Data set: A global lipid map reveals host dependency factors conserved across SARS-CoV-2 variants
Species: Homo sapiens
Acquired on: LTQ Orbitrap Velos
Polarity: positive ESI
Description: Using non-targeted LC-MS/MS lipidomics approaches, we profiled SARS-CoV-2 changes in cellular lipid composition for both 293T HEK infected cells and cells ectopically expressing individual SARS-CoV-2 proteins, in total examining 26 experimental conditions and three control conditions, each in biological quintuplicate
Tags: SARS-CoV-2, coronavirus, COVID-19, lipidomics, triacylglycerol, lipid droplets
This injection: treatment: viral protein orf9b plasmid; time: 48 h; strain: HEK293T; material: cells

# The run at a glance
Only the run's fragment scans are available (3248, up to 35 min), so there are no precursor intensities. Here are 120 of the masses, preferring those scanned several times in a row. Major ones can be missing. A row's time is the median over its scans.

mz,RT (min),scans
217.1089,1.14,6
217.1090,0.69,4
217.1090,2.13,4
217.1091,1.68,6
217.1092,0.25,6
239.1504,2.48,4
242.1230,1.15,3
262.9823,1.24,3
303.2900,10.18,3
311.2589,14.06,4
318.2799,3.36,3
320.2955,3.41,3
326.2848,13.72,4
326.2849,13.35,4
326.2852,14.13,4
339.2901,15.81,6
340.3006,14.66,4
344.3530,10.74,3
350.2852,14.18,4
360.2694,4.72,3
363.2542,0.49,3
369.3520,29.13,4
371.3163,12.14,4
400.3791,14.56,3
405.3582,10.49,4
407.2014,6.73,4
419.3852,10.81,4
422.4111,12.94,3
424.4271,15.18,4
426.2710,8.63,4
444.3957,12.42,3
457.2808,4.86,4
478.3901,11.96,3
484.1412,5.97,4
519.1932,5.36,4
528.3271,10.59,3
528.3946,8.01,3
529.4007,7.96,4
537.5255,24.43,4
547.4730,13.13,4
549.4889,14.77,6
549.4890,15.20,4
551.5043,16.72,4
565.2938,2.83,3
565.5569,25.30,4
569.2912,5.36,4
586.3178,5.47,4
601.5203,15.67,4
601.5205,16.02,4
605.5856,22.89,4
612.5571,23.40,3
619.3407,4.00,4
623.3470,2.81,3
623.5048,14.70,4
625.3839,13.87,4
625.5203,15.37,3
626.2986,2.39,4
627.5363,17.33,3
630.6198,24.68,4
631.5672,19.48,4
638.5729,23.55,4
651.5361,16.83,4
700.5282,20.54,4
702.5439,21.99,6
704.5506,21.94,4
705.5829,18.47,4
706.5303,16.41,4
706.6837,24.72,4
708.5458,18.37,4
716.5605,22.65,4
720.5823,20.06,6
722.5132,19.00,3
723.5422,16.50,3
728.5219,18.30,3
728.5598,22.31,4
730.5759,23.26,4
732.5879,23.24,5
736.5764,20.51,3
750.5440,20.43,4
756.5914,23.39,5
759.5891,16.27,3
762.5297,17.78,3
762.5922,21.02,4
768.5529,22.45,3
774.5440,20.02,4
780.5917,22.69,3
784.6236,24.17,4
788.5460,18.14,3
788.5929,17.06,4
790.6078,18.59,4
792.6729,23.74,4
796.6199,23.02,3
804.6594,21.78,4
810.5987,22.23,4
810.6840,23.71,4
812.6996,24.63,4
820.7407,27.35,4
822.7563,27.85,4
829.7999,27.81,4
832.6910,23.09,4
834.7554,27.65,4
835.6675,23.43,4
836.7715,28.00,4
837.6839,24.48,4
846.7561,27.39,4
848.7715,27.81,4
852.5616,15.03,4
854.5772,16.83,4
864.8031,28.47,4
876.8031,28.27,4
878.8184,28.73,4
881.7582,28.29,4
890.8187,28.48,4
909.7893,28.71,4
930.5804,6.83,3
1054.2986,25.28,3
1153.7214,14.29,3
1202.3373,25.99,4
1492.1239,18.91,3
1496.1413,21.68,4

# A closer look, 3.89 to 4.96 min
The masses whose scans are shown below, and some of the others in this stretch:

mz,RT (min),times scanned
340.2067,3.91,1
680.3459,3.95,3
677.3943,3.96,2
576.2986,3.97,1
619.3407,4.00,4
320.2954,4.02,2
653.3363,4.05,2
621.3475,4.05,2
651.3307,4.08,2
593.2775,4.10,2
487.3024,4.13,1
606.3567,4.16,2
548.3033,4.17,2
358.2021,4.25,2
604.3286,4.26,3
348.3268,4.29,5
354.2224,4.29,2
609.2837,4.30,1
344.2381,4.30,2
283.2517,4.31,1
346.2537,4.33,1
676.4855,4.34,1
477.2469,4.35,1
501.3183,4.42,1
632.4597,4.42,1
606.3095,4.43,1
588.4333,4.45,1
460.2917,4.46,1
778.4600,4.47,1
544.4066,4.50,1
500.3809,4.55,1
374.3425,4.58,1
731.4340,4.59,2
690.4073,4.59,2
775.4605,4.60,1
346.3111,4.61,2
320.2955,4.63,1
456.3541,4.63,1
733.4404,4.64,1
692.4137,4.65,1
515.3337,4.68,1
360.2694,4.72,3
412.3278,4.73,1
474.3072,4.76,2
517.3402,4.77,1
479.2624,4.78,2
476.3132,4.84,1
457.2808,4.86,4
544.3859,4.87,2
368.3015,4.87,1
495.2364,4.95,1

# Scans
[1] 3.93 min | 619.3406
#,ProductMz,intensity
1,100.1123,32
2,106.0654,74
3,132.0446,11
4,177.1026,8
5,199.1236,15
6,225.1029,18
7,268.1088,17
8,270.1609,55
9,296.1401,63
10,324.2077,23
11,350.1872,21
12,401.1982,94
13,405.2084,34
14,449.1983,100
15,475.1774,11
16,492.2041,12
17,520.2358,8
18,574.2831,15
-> C37H43N6O3+; most likely C37H42N6O3 as [M+H]+. No structure assigned.
Peak formulas, by exact mass: 574.2831 C35H36N5O3+ (loss of C2H7N); 520.2358 C31H30N5O3+ (loss of C6H13N); 492.2041 C29H26N5O3+ (loss of C8H17N); 475.1774 C29H23N4O3+ (loss of C8H20N2); 449.1983 C28H25N4O2+ (loss of C9H18N2O); 405.2084 C27H25N4+; 401.1982 C24H25N4O2+; 350.1872 C21H24N3O2+; 324.2077 C20H26N3O+; 296.1401 C17H18N3O2+; 270.1609 C16H20N3O+; 268.1088 C15H14N3O2+; 225.1029 C14H13N2O+; 199.1236 C13H15N2+; 177.1026 C10H13N2O+; 132.0446 C8H6NO+; 106.0654 C7H8N+; 100.1123 C6H14N+
Candidates for C37H42N6O3 [M+H]+, with the chance of each: CCNC(=O)Nc1ccc(Cc2ccc(NC(=O)Nc3ccc(Cc4ccc(NC(=O)NC5CCCCC5)cc4)cc3)cc2)cc1 (in silico): 0.15; none of these: 0.85

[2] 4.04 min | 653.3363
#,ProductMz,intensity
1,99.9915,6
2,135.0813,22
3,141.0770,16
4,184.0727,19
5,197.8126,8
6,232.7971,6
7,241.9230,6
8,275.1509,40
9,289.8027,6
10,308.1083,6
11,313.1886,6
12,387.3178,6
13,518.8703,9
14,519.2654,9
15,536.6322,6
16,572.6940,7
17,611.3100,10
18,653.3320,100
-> By mass alone: 141.0770 C5H9N4O+, 135.0813 C9H11O+. Formula: undetermined. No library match.

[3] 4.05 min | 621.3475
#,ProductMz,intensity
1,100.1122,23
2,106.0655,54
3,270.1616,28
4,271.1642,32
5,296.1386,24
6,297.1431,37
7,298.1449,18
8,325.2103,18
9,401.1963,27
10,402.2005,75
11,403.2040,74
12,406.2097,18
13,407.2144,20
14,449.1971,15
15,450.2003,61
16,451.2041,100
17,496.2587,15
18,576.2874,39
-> By mass alone: 106.0655 C7H8N+, 100.1122 C6H14N+. Formula: undetermined. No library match.

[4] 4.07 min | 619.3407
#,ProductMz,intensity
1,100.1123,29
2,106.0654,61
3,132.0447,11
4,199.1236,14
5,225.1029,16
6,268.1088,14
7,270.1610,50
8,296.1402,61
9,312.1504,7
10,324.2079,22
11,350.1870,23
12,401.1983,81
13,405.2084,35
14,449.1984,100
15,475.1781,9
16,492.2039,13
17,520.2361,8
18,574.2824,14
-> C37H43N6O3+; most likely C37H42N6O3 as [M+H]+. No structure assigned.
Peak formulas, by exact mass: 574.2824 C35H36N5O3+ (loss of C2H7N); 520.2361 C31H30N5O3+ (loss of C6H13N); 492.2039 C29H26N5O3+ (loss of C8H17N); 475.1781 C29H23N4O3+ (loss of C8H20N2); 449.1984 C28H25N4O2+ (loss of C9H18N2O); 405.2084 C27H25N4+; 401.1983 C24H25N4O2+; 350.1870 C21H24N3O2+; 324.2079 C20H26N3O+; 312.1504 C21H18N3+; 296.1402 C17H18N3O2+; 270.1610 C16H20N3O+; 268.1088 C15H14N3O2+; 225.1029 C14H13N2O+; 199.1236 C13H15N2+; 132.0447 C8H6NO+; 106.0654 C7H8N+; 100.1123 C6H14N+
Candidates for C37H42N6O3 [M+H]+, with the chance of each: CCNC(=O)Nc1ccc(Cc2ccc(NC(=O)Nc3ccc(Cc4ccc(NC(=O)NC5CCCCC5)cc4)cc3)cc2)cc1 (in silico): 0.15; none of these: 0.85

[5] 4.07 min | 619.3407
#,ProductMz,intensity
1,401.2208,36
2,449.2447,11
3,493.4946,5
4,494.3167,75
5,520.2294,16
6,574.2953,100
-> C37H43N6O3+; most likely C37H42N6O3 as [M+H]+. No structure assigned. This scan alone may not settle the call.
Peak formulas, by exact mass: 574.2953 C36H38N4O3+•; 494.3167 C33H40N3O+ (loss of C4H3N3O2); 449.2447 C28H29N6+ (loss of C9H14O3); 401.2208 C24H27N5O+•
Candidates for C37H42N6O3 [M+H]+, with the chance of each: CCNC(=O)Nc1ccc(Cc2ccc(NC(=O)Nc3ccc(Cc4ccc(NC(=O)NC5CCCCC5)cc4)cc3)cc2)cc1 (in silico): 0.11; none of these: 0.89

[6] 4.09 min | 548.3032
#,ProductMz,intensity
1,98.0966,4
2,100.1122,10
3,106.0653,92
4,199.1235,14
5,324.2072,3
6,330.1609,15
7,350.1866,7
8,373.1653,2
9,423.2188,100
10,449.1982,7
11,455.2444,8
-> C34H38N5O2+; most likely C34H37N5O2 as [M+H]+. No structure assigned.
Peak formulas, by exact mass: 455.2444 C28H31N4O2+ (loss of C6H7N); 449.1982 C28H25N4O2+ (loss of C6H13N); 423.2188 C27H27N4O+ (loss of C7H11NO); 350.1866 C21H24N3O2+ (loss of C13H14N2); 330.1609 C21H20N3O+; 199.1235 C13H15N2+; 106.0653 C7H8N+; 100.1122 C6H14N+; 98.0966 C6H12N+
Candidates for C34H37N5O2 [M+H]+, with the chance of each: Nc1ccc(Cc2ccc(NC(=O)Nc3ccc(Cc4ccc(NC(=O)NC5CCCCC5)cc4)cc3)cc2)cc1 (in silico): 0.14; none of these: 0.86

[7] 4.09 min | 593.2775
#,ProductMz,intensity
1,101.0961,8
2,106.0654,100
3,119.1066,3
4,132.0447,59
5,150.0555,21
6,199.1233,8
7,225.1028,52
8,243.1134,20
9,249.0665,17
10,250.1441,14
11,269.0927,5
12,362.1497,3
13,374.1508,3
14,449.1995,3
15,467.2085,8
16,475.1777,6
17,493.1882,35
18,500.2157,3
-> Ion formula probably C35H37N4O5+.
Peak formulas, by exact mass: 493.1882 C29H25N4O4+ (loss of C6H12O); 475.1777 C29H23N4O3+ (loss of C6H14O2); 467.2085 C28H27N4O3+ (loss of C7H10O2); 269.0927 C15H13N2O3+; 250.1441 C14H20NO3+; 249.0665 C15H9N2O2+; 243.1134 C14H15N2O2+; 225.1028 C14H13N2O+; 199.1233 C13H15N2+; 150.0555 C8H8NO2+; 132.0447 C8H6NO+; 106.0654 C7H8N+; 101.0961 C6H13O+

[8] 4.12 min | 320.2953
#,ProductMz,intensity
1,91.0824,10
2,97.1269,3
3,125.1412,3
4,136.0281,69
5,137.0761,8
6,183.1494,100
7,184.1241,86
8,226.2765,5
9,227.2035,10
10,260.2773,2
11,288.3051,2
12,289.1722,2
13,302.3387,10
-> Ion formula probably C21H38NO+. This scan alone may not settle the call. Some main peaks are unassigned, so the spectrum may be mixed.

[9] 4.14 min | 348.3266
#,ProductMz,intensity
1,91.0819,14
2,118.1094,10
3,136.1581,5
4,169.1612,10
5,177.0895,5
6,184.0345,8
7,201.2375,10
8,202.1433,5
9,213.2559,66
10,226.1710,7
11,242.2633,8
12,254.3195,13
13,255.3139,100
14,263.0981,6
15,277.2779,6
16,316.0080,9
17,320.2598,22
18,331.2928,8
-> Ion formula probably C23H42NO+. This scan alone may not settle the call. Some main peaks are unassigned, so the spectrum may be mixed.

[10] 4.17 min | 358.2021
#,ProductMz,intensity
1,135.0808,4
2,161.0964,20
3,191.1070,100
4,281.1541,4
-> Ion formula C21H28NO4+; adduct and structure open.
Peak formulas, by exact mass: 191.1070 C12H15O2+ (loss of C9H13NO2); 161.0964 C11H13O+ (loss of C10H15NO3)

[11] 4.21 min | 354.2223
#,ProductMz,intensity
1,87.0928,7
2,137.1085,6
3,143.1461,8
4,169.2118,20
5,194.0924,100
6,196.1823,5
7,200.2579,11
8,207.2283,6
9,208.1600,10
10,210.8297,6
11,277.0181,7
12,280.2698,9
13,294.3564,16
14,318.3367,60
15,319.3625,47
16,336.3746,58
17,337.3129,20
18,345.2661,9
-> Ion formula probably C26H28N+. This scan alone may not settle the call. Some main peaks are unassigned, so the spectrum may be mixed.

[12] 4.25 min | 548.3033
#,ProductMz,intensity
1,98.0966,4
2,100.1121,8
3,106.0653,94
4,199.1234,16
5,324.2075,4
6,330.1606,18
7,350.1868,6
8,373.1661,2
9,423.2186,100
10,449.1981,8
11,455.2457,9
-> C34H38N5O2+; most likely C34H37N5O2 as [M+H]+. No structure assigned.
Peak formulas, by exact mass: 455.2457 C28H31N4O2+ (loss of C6H7N); 449.1981 C28H25N4O2+ (loss of C6H13N); 423.2186 C27H27N4O+ (loss of C7H11NO); 350.1868 C21H24N3O2+ (loss of C13H14N2); 330.1606 C21H20N3O+; 199.1234 C13H15N2+; 106.0653 C7H8N+; 100.1121 C6H14N+; 98.0966 C6H12N+
Candidates for C34H37N5O2 [M+H]+, with the chance of each: Nc1ccc(Cc2ccc(NC(=O)Nc3ccc(Cc4ccc(NC(=O)NC5CCCCC5)cc4)cc3)cc2)cc1 (in silico): 0.14; none of these: 0.86

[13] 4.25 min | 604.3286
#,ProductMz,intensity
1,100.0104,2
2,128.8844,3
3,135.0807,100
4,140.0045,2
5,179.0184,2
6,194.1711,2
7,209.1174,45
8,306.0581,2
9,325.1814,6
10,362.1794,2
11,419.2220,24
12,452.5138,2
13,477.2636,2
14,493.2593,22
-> [M+NH4]+ of C36H42O7, probably CC(C)(c1ccc(O)cc1)c1ccc(OCC(O)COc2ccc(C(C)(C)c3ccc(OCC(O)CO)cc3)cc2)cc1.
Peak formulas, by exact mass: 493.2593 C30H37O6+ (loss of C6H9NO); 419.2220 C27H31O4+ (loss of C9H15NO3); 325.1814 C21H25O3+; 209.1174 C12H17O3+ (piece *C(C)(C)c1ccc(OCC(O)CO)cc1); 135.0807 C9H11O+ (piece *C(C)(C)c1ccc(O)cc1)
Candidates for C36H42O7 [M+NH4]+, with the chance of each: CC(C)(c1ccc(O)cc1)c1ccc(OCC(O)COc2ccc(C(C)(C)c3ccc(OCC(O)CO)cc3)cc2)cc1: 0.75; CC(C)(c1ccc(OCC(O)CO)cc1)c1ccc(Oc2ccc(C(C)(C)c3ccc(OCC(O)CO)cc3)cc2)cc1: 0.04; none of these: 0.21

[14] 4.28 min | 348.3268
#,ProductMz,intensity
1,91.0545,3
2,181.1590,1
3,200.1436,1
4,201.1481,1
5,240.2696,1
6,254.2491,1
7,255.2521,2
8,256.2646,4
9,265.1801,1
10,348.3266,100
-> Ion formula C23H42NO+; adduct and structure open. Likely class: Benzene and substituted derivatives.
Peak formulas, by exact mass: 348.3266 precursor; 256.2646 C16H34NO+ (loss of C7H8); 254.2491 C16H32NO+ (loss of C7H10); 240.2696 C16H34N+ (loss of C7H8O); 181.1590 C12H21O+ (loss of C11H21N); 91.0545 C7H7+
Candidates, with the chance of each: C[N+](C)(CCCCCCCCCCCCCCO)Cc1ccccc1 as [M]+ (in silico): 0.11; CN(CCCCCCCCCCCCCCCO)Cc1ccccc1 as [M+H]+ (in silico): 0.03; none of these: 0.86

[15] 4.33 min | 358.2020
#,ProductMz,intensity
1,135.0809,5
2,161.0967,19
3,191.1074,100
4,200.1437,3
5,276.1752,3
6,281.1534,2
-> Ion formula C21H28NO4+; adduct and structure open.
Peak formulas, by exact mass: 191.1074 C12H15O2+ (loss of C9H13NO2); 161.0967 C11H13O+ (loss of C10H15NO3); 135.0809 C9H11O+

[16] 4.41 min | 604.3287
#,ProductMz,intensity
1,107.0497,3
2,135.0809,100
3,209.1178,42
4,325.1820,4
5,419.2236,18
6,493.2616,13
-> [M+NH4]+ of C36H42O7, probably CC(C)(c1ccc(O)cc1)c1ccc(OCC(O)COc2ccc(C(C)(C)c3ccc(OCC(O)CO)cc3)cc2)cc1.
Peak formulas, by exact mass: 493.2616 C33H35NO3+•; 419.2236 C27H31O4+ (loss of C9H15NO3); 209.1178 C12H17O3+ (piece *C(C)(C)c1ccc(OCC(O)CO)cc1); 135.0809 C9H11O+ (piece *C(C)(C)c1ccc(O)cc1)
Candidates for C36H42O7 [M+NH4]+, with the chance of each: CC(C)(c1ccc(O)cc1)c1ccc(OCC(O)COc2ccc(C(C)(C)c3ccc(OCC(O)CO)cc3)cc2)cc1: 0.75; CC(C)(c1ccc(OCC(O)CO)cc1)c1ccc(Oc2ccc(C(C)(C)c3ccc(OCC(O)CO)cc3)cc2)cc1: 0.04; none of these: 0.21

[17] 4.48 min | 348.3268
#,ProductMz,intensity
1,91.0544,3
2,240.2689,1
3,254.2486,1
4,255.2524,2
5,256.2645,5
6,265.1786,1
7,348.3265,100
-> Ion formula C23H42NO+; adduct and structure open.
Peak formulas, by exact mass: 348.3265 precursor; 256.2645 C16H34NO+ (loss of C7H8); 254.2486 C16H32NO+ (loss of C7H10); 240.2689 C16H34N+ (loss of C7H8O); 91.0544 C7H7+
Candidates, with the chance of each: C[N+](C)(CCCCCCCCCCCCCCO)Cc1ccccc1 as [M]+ (in silico): 0.11; CN(CCCCCCCCCCCCCCCO)Cc1ccccc1 as [M+H]+ (in silico): 0.03; none of these: 0.86

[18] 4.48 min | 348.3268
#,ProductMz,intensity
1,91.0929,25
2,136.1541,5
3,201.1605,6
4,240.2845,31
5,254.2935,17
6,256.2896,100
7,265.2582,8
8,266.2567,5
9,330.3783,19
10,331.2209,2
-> Ion formula C23H42NO+; adduct and structure open. This scan alone may not settle the call. Some main peaks are unassigned, so the spectrum may be mixed.

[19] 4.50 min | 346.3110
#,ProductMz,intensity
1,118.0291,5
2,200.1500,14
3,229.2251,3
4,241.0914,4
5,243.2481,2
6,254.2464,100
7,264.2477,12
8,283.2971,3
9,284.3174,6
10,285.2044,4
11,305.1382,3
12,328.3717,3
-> Ion formula probably C23H40NO+. This scan alone may not settle the call.

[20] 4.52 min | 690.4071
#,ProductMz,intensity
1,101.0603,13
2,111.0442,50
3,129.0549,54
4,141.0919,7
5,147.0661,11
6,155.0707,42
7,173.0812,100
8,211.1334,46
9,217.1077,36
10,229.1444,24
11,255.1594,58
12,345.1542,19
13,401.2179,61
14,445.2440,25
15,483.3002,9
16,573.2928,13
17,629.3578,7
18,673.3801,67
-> C34H60NO13+; most likely C34H56O13 as [M+NH4]+. No structure assigned.
Peak formulas, by exact mass: 673.3801 C34H57O13+ (loss of NH3); 573.2928 C28H45O12+ (loss of C6H15NO); 445.2440 C22H37O9+; 401.2179 C20H33O8+; 345.1542 C16H25O8+; 255.1594 C14H23O4+; 229.1444 C12H21O4+; 217.1077 C10H17O5+; 211.1334 C12H19O3+; 173.0812 C8H13O4+; 155.0707 C8H11O3+; 147.0661 C6H11O4+; 141.0919 C8H13O2+; 129.0549 C6H9O3+; 111.0442 C6H7O2+; 101.0603 C5H9O2+

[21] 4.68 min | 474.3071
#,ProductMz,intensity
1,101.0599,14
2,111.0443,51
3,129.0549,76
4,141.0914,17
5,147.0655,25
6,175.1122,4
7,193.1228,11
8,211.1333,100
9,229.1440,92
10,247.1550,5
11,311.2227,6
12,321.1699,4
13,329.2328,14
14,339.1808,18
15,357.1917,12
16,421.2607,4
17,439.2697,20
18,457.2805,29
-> Ion formula C24H44NO8+; adduct and structure open.
Peak formulas, by exact mass: 457.2805 C24H41O8+ (loss of NH3); 439.2697 C24H39O7+ (loss of H2O + NH3); 421.2607 C24H37O6+ (loss of 2 H2O + NH3); 357.1917 C18H29O7+ (loss of C6H15NO); 329.2328 C18H33O5+ (loss of C6H11NO3); 311.2227 C18H31O4+ (loss of C6H13NO4); 247.1550 C12H23O5+; 229.1440 C12H21O4+; 211.1333 C12H19O3+; 193.1228 C12H17O2+; 147.0655 C6H11O4+; 141.0914 C8H13O2+; 129.0549 C6H9O3+; 111.0443 C6H7O2+; 101.0599 C5H9O2+

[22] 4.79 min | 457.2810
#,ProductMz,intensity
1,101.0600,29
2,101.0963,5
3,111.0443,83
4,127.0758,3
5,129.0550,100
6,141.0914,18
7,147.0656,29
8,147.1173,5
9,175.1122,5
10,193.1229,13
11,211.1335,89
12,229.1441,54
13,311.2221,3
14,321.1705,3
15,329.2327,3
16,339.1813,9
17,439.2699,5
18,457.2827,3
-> Ion formula probably C24H41O8+.
Peak formulas, by exact mass: 457.2827 precursor; 439.2699 C24H39O7+ (loss of H2O); 339.1813 C18H27O6+ (loss of C6H14O2); 229.1441 C12H21O4+; 211.1335 C12H19O3+; 193.1229 C12H17O2+; 175.1122 C12H15O+; 147.1173 C11H15+; 147.0656 C6H11O4+; 141.0914 C8H13O2+; 129.0550 C6H9O3+; 111.0443 C6H7O2+; 101.0963 C6H13O+; 101.0600 C5H9O2+

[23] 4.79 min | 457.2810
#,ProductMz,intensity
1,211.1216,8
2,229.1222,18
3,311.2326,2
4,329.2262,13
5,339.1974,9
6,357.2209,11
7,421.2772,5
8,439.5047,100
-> Ion formula probably C24H41O8+. This scan alone may not settle the call. Some main peaks are unassigned, so the spectrum may be mixed.

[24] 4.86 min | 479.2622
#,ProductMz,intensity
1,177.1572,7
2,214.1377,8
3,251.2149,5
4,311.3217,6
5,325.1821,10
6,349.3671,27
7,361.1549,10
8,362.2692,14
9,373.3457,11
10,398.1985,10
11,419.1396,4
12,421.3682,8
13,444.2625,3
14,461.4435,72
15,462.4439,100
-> Ion formula C24H40NaO8+; adduct and structure open. Another ion of the same compound would help confirm this.

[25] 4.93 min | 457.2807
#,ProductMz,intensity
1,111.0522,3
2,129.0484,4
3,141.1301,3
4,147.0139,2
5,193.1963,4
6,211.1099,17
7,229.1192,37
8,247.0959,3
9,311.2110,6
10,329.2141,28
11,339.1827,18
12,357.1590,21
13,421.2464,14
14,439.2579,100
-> Ion formula probably C24H41O8+. This scan alone may not settle the call. Some main peaks are unassigned, so the spectrum may be mixed.

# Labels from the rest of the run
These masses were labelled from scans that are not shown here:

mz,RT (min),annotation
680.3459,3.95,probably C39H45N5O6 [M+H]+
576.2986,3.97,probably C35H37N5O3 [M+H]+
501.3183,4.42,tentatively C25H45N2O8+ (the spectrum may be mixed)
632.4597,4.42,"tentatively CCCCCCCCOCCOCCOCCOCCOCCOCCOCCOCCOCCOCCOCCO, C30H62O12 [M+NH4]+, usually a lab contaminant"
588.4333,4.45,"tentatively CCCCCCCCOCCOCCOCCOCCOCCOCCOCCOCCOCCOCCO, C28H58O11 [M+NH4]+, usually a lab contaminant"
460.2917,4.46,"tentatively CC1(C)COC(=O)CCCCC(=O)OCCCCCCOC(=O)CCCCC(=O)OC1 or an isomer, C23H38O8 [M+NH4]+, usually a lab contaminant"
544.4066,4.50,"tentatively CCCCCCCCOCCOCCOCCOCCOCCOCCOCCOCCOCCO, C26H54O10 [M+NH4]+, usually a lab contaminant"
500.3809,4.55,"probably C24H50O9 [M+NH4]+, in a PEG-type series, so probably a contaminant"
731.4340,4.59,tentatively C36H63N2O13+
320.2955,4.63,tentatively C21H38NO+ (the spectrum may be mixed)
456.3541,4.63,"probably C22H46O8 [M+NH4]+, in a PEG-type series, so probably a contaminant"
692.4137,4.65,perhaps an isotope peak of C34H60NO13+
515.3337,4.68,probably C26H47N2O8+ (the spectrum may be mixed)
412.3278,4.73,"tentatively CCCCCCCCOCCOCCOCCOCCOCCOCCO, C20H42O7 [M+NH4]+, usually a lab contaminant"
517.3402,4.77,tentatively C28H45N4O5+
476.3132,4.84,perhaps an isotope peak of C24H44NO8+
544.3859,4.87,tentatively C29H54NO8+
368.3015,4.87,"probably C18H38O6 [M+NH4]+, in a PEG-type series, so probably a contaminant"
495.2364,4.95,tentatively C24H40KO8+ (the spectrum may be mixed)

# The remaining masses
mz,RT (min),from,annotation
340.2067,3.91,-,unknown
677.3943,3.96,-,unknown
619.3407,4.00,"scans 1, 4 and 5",probably C37H42N6O3 [M+H]+
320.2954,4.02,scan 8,tentatively C21H38NO+ (the spectrum may be mixed)
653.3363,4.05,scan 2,unknown
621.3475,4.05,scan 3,unknown
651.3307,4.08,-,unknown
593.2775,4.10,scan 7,tentatively C35H37N4O5+
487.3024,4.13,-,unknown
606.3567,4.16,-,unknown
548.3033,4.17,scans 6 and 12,probably C34H37N5O2 [M+H]+
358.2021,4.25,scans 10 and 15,C21H28NO4+
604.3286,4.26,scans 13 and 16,"likely CC(C)(c1ccc(O)cc1)c1ccc(OCC(O)COc2ccc(C(C)(C)c3ccc(OCC(O)CO)cc3)cc2)cc1, C36H42O7 [M+NH4]+, usually a lab contaminant"
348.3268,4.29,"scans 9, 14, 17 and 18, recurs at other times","tentatively C23H42NO+ (the spectrum may be mixed) (perhaps background, or a peak's tail)"
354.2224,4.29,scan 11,tentatively C26H28N+ (the spectrum may be mixed)
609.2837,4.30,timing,"probably [M+Na]+ of the molecule that gives 604.3286 (C36H42O7), usually a lab contaminant"
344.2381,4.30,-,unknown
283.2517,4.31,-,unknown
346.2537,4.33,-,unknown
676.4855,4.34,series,"probably a PEG-type polymer or detergent, one of a series with steps of C2H4O"
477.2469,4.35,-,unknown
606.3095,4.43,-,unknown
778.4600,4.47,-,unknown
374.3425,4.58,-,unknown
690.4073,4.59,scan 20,probably C34H56O13 [M+NH4]+
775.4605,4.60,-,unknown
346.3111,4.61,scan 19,tentatively C23H40NO+
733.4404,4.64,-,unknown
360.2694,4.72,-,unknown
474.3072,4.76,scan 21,C24H44NO8+
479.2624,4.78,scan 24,probably C24H40NaO8+
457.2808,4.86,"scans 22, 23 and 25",tentatively C24H41O8+

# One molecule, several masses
- At 4.26 min, 2 masses probably come from one molecule, likely CC(C)(c1ccc(O)cc1)c1ccc(OCC(O)COc2ccc(C(C)(C)c3ccc(OCC(O)CO)cc3)cc2)cc1 (C36H42O7), usually a lab contaminant: 604.3286 [M+NH4]+ and 609.2837 [M+Na]+.